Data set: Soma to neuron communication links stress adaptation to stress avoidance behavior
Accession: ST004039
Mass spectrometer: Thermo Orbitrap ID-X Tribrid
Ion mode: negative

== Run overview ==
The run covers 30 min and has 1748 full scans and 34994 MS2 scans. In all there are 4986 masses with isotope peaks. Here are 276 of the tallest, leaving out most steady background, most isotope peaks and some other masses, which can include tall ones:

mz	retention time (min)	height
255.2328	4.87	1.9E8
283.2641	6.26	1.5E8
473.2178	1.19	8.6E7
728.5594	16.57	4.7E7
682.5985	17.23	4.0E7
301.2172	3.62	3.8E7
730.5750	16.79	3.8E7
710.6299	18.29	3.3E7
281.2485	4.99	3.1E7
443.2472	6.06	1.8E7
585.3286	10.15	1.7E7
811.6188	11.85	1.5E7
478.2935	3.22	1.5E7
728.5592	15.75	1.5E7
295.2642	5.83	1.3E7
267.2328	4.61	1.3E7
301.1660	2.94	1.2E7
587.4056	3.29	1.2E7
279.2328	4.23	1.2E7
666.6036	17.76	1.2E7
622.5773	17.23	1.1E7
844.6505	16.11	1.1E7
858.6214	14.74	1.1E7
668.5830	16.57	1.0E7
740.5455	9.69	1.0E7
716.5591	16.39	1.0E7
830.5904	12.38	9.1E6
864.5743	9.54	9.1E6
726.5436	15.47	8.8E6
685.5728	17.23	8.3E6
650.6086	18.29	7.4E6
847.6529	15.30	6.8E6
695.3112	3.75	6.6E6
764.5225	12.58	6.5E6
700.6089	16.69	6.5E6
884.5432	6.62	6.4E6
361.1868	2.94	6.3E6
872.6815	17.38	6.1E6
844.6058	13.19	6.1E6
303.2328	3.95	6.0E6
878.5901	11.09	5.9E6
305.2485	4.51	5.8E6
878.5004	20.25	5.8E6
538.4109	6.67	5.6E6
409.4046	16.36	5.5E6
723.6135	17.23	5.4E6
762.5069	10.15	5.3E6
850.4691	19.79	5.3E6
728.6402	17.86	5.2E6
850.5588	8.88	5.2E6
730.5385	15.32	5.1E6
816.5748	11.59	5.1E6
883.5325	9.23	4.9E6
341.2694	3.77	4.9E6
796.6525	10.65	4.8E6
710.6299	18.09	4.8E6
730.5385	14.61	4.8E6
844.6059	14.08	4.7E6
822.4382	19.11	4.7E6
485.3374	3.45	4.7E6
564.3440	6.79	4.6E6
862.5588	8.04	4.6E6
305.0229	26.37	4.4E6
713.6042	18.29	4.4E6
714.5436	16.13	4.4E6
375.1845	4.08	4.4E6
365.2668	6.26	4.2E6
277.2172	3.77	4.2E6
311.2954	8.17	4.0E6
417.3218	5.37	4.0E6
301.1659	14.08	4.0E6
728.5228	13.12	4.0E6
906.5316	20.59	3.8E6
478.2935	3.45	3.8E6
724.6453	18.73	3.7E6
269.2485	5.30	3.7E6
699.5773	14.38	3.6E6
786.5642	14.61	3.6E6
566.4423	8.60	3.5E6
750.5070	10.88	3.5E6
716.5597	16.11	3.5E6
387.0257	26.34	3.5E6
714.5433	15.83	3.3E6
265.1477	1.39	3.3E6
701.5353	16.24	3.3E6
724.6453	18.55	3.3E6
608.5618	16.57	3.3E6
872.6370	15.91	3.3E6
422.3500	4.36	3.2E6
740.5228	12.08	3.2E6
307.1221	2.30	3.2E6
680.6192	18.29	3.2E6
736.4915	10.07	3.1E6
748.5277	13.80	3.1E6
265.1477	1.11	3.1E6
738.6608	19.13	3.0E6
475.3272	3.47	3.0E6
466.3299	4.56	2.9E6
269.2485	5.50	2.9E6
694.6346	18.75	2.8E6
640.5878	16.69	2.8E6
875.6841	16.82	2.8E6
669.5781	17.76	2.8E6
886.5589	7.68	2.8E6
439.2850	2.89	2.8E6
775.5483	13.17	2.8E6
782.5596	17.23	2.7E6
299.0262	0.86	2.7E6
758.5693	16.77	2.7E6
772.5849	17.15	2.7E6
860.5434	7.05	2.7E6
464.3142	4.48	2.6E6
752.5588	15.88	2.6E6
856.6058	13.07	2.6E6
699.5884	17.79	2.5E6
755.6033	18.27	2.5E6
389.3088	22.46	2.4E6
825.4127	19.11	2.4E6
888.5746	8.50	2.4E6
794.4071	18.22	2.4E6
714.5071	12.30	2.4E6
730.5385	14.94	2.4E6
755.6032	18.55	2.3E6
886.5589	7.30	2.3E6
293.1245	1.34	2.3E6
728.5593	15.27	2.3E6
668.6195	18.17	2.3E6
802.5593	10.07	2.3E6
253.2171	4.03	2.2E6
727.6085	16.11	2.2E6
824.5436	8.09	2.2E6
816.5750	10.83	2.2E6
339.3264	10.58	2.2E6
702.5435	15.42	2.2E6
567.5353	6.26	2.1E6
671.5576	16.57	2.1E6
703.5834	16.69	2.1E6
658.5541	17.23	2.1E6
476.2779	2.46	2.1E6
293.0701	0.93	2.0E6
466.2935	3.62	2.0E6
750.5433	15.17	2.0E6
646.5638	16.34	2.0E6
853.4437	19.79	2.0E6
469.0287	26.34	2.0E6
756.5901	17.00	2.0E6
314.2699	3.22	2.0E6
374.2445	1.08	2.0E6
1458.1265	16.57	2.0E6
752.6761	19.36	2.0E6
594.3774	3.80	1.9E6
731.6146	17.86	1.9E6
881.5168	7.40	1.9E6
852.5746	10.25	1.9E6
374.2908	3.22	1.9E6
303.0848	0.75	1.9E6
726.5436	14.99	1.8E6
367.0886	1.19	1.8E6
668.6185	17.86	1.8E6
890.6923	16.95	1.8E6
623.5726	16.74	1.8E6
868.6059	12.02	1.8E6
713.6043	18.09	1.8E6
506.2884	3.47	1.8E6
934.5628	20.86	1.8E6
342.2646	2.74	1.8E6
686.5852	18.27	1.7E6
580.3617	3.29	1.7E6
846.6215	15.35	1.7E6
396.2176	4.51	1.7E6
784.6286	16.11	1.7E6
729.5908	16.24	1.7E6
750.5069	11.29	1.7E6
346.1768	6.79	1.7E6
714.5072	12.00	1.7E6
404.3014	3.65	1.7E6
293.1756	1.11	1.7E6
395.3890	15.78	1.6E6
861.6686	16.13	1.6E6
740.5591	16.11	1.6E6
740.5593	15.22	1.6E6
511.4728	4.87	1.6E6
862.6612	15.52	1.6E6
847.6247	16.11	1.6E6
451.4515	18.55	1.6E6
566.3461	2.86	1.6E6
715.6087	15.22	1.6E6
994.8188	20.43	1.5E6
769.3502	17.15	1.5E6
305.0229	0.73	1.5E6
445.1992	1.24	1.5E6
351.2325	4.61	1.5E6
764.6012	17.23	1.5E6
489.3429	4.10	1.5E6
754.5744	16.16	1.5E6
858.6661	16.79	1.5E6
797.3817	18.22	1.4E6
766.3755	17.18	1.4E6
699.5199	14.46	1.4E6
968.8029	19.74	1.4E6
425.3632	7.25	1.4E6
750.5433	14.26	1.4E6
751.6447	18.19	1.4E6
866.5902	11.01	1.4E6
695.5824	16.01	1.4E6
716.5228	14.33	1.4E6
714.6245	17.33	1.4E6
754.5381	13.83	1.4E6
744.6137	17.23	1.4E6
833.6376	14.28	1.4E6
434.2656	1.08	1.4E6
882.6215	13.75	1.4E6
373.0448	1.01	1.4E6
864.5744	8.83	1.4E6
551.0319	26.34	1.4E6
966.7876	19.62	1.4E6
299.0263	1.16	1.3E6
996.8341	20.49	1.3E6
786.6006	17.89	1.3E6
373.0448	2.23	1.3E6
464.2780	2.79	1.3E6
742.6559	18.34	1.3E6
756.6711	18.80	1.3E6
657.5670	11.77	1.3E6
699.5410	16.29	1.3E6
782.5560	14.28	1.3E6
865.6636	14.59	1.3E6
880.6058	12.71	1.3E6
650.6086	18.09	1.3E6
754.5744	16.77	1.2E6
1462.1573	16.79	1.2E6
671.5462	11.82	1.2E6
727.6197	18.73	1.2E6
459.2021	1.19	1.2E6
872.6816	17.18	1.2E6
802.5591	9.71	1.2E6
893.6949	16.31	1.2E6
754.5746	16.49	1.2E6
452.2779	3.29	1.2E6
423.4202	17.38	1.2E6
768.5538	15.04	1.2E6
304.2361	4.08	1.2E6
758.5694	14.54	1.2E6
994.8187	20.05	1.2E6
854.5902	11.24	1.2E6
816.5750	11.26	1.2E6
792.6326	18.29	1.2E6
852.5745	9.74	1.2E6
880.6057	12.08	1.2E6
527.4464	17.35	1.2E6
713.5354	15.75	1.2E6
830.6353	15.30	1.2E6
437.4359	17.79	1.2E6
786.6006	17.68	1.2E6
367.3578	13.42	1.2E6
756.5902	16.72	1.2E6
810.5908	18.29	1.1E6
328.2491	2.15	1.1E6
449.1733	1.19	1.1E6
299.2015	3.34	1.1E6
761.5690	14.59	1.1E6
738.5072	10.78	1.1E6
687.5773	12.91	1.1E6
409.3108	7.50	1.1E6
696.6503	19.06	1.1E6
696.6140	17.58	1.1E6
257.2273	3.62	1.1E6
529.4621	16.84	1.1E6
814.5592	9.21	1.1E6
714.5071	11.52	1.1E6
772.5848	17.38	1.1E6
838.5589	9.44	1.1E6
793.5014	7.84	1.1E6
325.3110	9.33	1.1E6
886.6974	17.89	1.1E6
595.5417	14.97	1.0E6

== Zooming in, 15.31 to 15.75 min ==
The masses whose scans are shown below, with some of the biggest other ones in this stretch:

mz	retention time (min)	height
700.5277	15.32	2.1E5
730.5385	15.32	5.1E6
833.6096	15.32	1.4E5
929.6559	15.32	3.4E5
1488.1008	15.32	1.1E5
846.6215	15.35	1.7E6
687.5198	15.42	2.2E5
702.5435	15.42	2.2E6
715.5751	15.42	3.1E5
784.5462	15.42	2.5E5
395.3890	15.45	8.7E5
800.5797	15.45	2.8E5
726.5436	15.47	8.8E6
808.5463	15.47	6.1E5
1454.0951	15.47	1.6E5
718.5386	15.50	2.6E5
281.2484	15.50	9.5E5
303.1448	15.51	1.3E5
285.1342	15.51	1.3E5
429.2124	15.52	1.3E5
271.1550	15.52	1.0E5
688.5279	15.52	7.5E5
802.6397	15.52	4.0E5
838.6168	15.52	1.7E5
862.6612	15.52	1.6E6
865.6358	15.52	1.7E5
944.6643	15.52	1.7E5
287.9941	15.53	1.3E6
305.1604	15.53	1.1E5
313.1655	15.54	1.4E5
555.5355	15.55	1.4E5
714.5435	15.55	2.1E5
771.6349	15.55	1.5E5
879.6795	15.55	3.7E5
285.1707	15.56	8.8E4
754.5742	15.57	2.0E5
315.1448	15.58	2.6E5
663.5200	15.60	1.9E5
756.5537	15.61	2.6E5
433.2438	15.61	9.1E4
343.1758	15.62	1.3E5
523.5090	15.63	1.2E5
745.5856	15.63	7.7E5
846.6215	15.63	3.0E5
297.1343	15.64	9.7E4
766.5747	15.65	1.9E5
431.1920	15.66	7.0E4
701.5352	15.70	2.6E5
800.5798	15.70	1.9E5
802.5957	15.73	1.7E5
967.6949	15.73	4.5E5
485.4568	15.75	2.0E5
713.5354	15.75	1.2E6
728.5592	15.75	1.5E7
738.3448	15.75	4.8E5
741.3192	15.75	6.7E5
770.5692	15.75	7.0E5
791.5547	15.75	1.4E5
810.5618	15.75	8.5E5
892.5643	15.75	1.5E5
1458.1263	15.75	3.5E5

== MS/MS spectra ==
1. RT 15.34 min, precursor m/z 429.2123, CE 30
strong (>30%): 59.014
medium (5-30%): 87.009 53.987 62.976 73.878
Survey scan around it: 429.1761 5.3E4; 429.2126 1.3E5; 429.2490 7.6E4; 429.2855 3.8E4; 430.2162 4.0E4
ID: Tentative composition C21H33O9-. (p = 0.64) The spectrum may be mixed.
Peaks:
59.014: C2H3O2-
87.009: C3H3O3-

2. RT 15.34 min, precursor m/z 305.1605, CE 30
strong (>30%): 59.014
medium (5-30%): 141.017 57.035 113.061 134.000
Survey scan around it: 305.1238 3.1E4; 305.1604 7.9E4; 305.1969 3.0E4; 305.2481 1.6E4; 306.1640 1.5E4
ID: Tentative composition C14H25O7-. This scan alone may not settle the call. (p = 0.88).
Peaks:
57.035: C3H5O-
59.014: C2H3O2-
113.061: C6H9O2- (loss of C8H16O5)

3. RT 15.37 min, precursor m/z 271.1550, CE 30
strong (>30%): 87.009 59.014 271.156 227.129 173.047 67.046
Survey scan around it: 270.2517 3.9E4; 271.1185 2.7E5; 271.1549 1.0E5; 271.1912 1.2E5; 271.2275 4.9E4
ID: Composition C14H23O5-; not identified further. This scan alone may not settle the call. (p = 0.97) The spectrum may be mixed.
Peaks:
59.014: C2H3O2-
87.009: C3H3O3- (loss of C11H20O2)
227.129: C12H19O4- (loss of C2H4O)
271.156: C14H23O5- precursor

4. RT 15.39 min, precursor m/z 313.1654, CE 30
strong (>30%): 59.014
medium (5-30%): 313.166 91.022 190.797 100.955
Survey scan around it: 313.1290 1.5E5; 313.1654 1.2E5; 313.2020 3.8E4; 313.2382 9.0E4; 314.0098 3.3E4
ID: Tentative composition C16H25O6-. (p = 0.64) The spectrum may be mixed.
Peaks:
59.014: C2H3O2-
313.166: C16H25O6- precursor

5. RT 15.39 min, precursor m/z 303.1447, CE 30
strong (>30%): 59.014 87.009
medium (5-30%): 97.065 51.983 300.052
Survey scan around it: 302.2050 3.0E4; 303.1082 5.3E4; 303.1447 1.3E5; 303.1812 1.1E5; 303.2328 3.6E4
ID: Tentative composition C14H23O7-. (p = 0.85) The spectrum may be mixed.
Peaks:
59.014: C2H3O2-
87.009: C3H3O3-
97.065: C6H9O-

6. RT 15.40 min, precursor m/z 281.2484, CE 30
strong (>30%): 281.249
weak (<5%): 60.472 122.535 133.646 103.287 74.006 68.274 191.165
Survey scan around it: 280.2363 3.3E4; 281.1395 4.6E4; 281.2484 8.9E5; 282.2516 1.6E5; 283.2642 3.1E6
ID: Composition C18H33O2-; not identified further. This scan alone may not settle the call.

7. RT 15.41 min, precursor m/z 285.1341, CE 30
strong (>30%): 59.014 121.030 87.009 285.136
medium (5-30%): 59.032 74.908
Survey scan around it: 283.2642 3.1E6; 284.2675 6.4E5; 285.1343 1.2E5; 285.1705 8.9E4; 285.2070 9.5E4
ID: Composition C14H21O6-; not identified further. (p = 0.92).
Peaks:
59.014: C2H3O2-
87.009: C3H3O3- (loss of C11H18O3)
121.030: C7H5O2- (loss of C7H16O4)
285.136: C14H21O6- precursor

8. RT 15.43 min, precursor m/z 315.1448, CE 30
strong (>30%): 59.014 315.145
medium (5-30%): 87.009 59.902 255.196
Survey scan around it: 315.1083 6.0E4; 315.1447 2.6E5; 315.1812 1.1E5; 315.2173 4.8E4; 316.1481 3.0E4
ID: Tentative composition C15H23O7-. (p = 0.57).
Peaks:
59.014: C2H3O2-
87.009: C3H3O3-
315.145: C15H23O7- precursor

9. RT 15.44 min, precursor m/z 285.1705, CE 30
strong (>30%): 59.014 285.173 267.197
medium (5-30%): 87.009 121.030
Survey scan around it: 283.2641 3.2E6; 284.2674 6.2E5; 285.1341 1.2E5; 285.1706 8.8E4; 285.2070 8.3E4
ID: Tentative composition C15H25O5-. (p = 0.62) The spectrum may be mixed.
Peaks:
59.014: C2H3O2-
87.009: C3H3O3- (loss of C12H22O2)
121.030: C7H5O2-
285.173: C15H25O5- precursor

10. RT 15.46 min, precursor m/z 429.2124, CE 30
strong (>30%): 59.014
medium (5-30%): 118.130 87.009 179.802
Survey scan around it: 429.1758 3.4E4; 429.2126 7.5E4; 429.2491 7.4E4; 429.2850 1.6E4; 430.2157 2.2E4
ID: Tentative composition C21H33O9-. (p = 0.74) The spectrum may be mixed.
Peaks:
59.014: C2H3O2-
87.009: C3H3O3-

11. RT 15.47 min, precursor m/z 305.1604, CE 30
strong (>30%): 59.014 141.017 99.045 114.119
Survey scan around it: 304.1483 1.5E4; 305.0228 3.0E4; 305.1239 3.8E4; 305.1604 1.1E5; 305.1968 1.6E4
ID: Tentative composition C14H25O7-. This scan alone may not settle the call. (p = 0.83).
Peaks:
59.014: C2H3O2-
99.045: C5H7O2-

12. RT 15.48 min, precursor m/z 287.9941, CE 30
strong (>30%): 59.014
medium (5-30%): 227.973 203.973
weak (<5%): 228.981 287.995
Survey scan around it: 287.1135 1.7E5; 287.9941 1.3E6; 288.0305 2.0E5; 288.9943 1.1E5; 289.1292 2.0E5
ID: Tentative formulas, best first: C8H8N3O5P2- 0.70; C6H11NO8PS- 0.19. Top candidate: [M-H]- of C8H9N3O5P2. Under C8H8N3O5P2-: fragments: 227.973 C6H4N3O3P2-, 203.973 C4H4N3O3P2-, 59.014 C2H3O2-. Losses from the precursor: C2H4O2 to 227.973.

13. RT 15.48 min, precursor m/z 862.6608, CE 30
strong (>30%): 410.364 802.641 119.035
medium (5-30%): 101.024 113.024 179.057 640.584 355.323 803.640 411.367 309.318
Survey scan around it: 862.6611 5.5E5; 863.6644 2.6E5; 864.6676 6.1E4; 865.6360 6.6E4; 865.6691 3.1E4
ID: C47H92NO12-; most likely C45H89NO10 as [M+CH3COO]-. No structure assigned. (p = 0.96).
Peaks:
101.024: C4H5O3-
113.024: C5H5O3-
119.035: C4H7O4-
410.364: C25H48NO3-
802.641: C45H88NO10- (loss of C2H4O2)

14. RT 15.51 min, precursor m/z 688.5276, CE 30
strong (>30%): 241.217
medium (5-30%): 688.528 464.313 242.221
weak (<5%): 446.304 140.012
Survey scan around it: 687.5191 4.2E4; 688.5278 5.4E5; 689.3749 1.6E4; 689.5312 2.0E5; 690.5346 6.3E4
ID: Composition C38H75NO7P-; not identified further. (p = 0.99).
Peaks:
241.217: C15H29O2-
446.304: C23H45NO5P-
464.313: C23H47NO6P-
688.528: C38H75NO7P- precursor

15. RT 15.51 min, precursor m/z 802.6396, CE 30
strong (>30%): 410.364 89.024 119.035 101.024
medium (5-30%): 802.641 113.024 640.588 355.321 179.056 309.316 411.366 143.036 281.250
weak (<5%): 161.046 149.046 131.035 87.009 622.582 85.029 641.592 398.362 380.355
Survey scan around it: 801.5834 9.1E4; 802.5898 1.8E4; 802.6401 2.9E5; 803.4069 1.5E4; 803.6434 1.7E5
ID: Comes out with scan 13, and together they fit one molecule, C45H89NO10, as [M+CH3COO]- there and [M-H]- here. [M-H]- of HexCer 39:0;O4, C45H89NO10. (p = 0.97).
Peaks:
89.024: C3H5O3-
101.024: C4H5O3-
113.024: C5H5O3-
119.035: C4H7O4-
143.036: C6H7O4-
161.046: C6H9O5-
179.056: C6H11O6-
309.316: C21H41O-
355.321: C22H43O3-
410.364: C25H48NO3-
640.588: C39H78NO5- (loss of C6H10O5)
802.641: C45H88NO10- precursor

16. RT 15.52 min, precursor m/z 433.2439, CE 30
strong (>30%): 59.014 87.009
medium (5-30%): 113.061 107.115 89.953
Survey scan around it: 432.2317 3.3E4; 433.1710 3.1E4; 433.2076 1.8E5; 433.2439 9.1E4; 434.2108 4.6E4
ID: Composition C21H37O9-; not identified further. Another ion of the same compound would help confirm this. (p = 0.94).
Peaks:
59.014: C2H3O2-
87.009: C3H3O3-
113.061: C6H9O2-

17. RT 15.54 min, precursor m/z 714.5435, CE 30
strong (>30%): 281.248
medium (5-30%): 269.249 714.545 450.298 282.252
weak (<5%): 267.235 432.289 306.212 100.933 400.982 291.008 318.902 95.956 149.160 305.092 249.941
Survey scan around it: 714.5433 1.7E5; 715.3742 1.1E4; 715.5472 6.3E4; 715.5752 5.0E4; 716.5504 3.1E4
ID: C40H77NO7P-; most likely C40H78NO7P as [M-H]-. No structure assigned. (p = 0.97).
Peaks:
269.249: C17H33O2-
281.248: C18H33O2-
450.298: C22H45NO6P-
714.545: C40H77NO7P- precursor

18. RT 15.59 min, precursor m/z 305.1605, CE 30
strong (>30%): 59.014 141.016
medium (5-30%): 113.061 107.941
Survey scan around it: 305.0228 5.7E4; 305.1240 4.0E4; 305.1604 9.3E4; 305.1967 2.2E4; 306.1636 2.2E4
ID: Tentative composition C14H25O7-. This scan alone may not settle the call. (p = 0.83) The spectrum may be mixed.
Peaks:
59.014: C2H3O2-
113.061: C6H9O2- (loss of C8H16O5)

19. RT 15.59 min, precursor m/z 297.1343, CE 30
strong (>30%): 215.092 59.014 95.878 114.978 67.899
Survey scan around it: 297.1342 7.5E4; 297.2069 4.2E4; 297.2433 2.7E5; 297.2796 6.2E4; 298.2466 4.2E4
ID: Tentative composition C15H21O6-. This scan alone may not settle the call. (p = 0.84) The spectrum may be mixed.
Peaks:
59.014: C2H3O2-
215.092: C10H15O5- (loss of C5H6O)

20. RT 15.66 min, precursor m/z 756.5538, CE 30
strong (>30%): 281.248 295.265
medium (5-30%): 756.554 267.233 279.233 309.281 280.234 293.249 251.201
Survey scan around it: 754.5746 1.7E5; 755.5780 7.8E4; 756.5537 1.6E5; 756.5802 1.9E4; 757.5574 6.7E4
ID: C42H79NO8P-; most likely C42H80NO8P as [M-H]-. No structure assigned. (p = 0.96).
Peaks:
251.201: C16H27O2-
267.233: C17H31O2-
279.233: C18H31O2-
281.248: C18H33O2-
293.249: C19H33O2-
295.265: C19H35O2-
309.281: C20H37O2-
756.554: C42H79NO8P- precursor

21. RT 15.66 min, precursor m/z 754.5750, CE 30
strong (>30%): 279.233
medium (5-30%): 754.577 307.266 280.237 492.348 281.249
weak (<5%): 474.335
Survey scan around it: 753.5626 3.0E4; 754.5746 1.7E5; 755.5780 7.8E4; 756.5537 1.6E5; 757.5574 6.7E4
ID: C43H81NO7P-; most likely C43H82NO7P as [M-H]-. No structure assigned. (p = 0.99).
Peaks:
279.233: C18H31O2-
281.249: C18H33O2-
474.335: C25H49NO5P-
754.577: C43H81NO7P- precursor

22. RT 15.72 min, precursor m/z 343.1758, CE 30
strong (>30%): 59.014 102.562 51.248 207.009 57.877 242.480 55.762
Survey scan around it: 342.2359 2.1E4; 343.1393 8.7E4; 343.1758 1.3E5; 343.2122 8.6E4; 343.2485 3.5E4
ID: Composition C17H27O7-; not identified further. This scan alone may not settle the call. Some main peaks are unassigned, so the spectrum may be mixed. The spectrum may be mixed.

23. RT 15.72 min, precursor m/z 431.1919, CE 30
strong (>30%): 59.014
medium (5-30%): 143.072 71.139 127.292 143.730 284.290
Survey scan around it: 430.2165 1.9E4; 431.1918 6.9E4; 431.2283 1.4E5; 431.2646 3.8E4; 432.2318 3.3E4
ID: Tentative composition C20H31O10-. (p = 0.85) The spectrum may be mixed.
Peaks:
59.014: C2H3O2-
143.072: C7H11O3-

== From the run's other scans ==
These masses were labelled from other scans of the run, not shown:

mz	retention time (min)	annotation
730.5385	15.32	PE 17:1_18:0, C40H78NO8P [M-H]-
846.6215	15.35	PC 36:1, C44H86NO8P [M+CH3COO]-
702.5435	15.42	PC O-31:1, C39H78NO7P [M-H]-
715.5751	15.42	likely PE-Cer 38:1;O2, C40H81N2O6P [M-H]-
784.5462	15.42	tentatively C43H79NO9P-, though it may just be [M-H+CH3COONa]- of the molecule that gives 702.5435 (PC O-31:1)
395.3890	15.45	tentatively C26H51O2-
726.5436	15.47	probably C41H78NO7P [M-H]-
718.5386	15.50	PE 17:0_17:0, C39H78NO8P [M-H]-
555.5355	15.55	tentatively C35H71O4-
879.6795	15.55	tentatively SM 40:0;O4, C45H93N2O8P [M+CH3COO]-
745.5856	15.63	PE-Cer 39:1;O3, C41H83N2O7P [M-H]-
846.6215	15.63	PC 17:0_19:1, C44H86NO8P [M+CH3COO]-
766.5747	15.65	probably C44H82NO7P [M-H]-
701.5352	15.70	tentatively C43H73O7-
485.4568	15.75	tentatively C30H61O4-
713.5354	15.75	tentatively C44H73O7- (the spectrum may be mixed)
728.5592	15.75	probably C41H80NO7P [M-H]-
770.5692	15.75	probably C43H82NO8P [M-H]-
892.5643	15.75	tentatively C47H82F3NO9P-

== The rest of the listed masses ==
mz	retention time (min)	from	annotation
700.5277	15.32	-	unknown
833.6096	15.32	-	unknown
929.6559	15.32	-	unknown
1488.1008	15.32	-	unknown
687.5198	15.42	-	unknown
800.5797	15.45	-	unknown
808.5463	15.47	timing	probably [M-H+CH3COONa]- of the molecule that gives 726.5436 (C41H78NO7P)
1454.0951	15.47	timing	probably [2M-H]- of the molecule that gives 726.5436 (C41H78NO7P)
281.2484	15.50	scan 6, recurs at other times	probably C18H33O2- (perhaps background, or a peak's tail)
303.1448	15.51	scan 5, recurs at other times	tentatively C14H23O7- (the spectrum may be mixed) (perhaps background, or a peak's tail)
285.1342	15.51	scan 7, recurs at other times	C14H21O6- (perhaps background, or a peak's tail)
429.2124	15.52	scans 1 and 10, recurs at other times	tentatively C21H33O9- (the spectrum may be mixed) (perhaps background, or a peak's tail)
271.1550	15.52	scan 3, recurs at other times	probably C14H23O5- (the spectrum may be mixed) (perhaps background, or a peak's tail)
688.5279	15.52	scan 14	C38H75NO7P-
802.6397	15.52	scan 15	HexCer 39:0;O4, C45H89NO10 [M-H]-
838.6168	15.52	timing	probably [M+Cl]- of the molecule that gives 802.6397 (HexCer 39:0;O4)
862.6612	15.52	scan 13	probably C45H89NO10 [M+CH3COO]-
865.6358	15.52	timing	probably [M+NO3]- of the molecule that gives 802.6397 (HexCer 39:0;O4)
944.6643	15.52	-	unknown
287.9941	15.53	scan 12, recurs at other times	unknown (perhaps background, or a peak's tail)
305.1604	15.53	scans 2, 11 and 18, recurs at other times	tentatively C14H25O7- (perhaps background, or a peak's tail)
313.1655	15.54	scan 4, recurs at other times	tentatively C16H25O6- (the spectrum may be mixed) (perhaps background, or a peak's tail)
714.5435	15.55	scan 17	probably C40H78NO7P [M-H]-
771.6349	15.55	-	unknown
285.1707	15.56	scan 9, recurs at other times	tentatively C15H25O5- (the spectrum may be mixed) (perhaps background, or a peak's tail)
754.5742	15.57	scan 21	probably C43H82NO7P [M-H]-
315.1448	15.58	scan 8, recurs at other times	tentatively C15H23O7- (perhaps background, or a peak's tail)
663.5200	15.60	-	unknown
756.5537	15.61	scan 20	probably C42H80NO8P [M-H]-
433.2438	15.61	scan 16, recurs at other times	probably C21H37O9- (perhaps background, or a peak's tail)
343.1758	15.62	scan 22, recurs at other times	probably C17H27O7- (the spectrum may be mixed) (perhaps background, or a peak's tail)
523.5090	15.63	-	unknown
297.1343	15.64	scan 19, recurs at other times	tentatively C15H21O6- (the spectrum may be mixed) (perhaps background, or a peak's tail)
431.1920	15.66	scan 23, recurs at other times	tentatively C20H31O10- (the spectrum may be mixed) (perhaps background, or a peak's tail)
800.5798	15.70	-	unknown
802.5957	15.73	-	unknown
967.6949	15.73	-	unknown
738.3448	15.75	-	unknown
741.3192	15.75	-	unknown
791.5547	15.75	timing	probably [M+NO3]- of the molecule that gives 728.5592 (C41H80NO7P)
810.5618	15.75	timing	probably [M-H+CH3COONa]- of the molecule that gives 728.5592 (C41H80NO7P)
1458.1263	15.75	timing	probably [2M-H]- of the molecule that gives 728.5592 (C41H80NO7P)

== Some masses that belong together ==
- At 15.47 min, 3 masses probably come from one molecule, C41H78NO7P: 726.5436 [M-H]-, 808.5463 [M-H+CH3COONa]- and 1454.0951 [2M-H]-.
- At 15.52 min, 3 masses probably come from one molecule, HexCer 39:0;O4 (C45H89NO10): 802.6397 [M-H]-, 838.6168 [M+Cl]- and 865.6358 [M+NO3]-.
- At 15.75 min, 4 masses probably come from one molecule, C41H80NO7P: 728.5592 [M-H]-, 791.5547 [M+NO3]-, 810.5618 [M-H+CH3COONa]- and 1458.1263 [2M-H]-.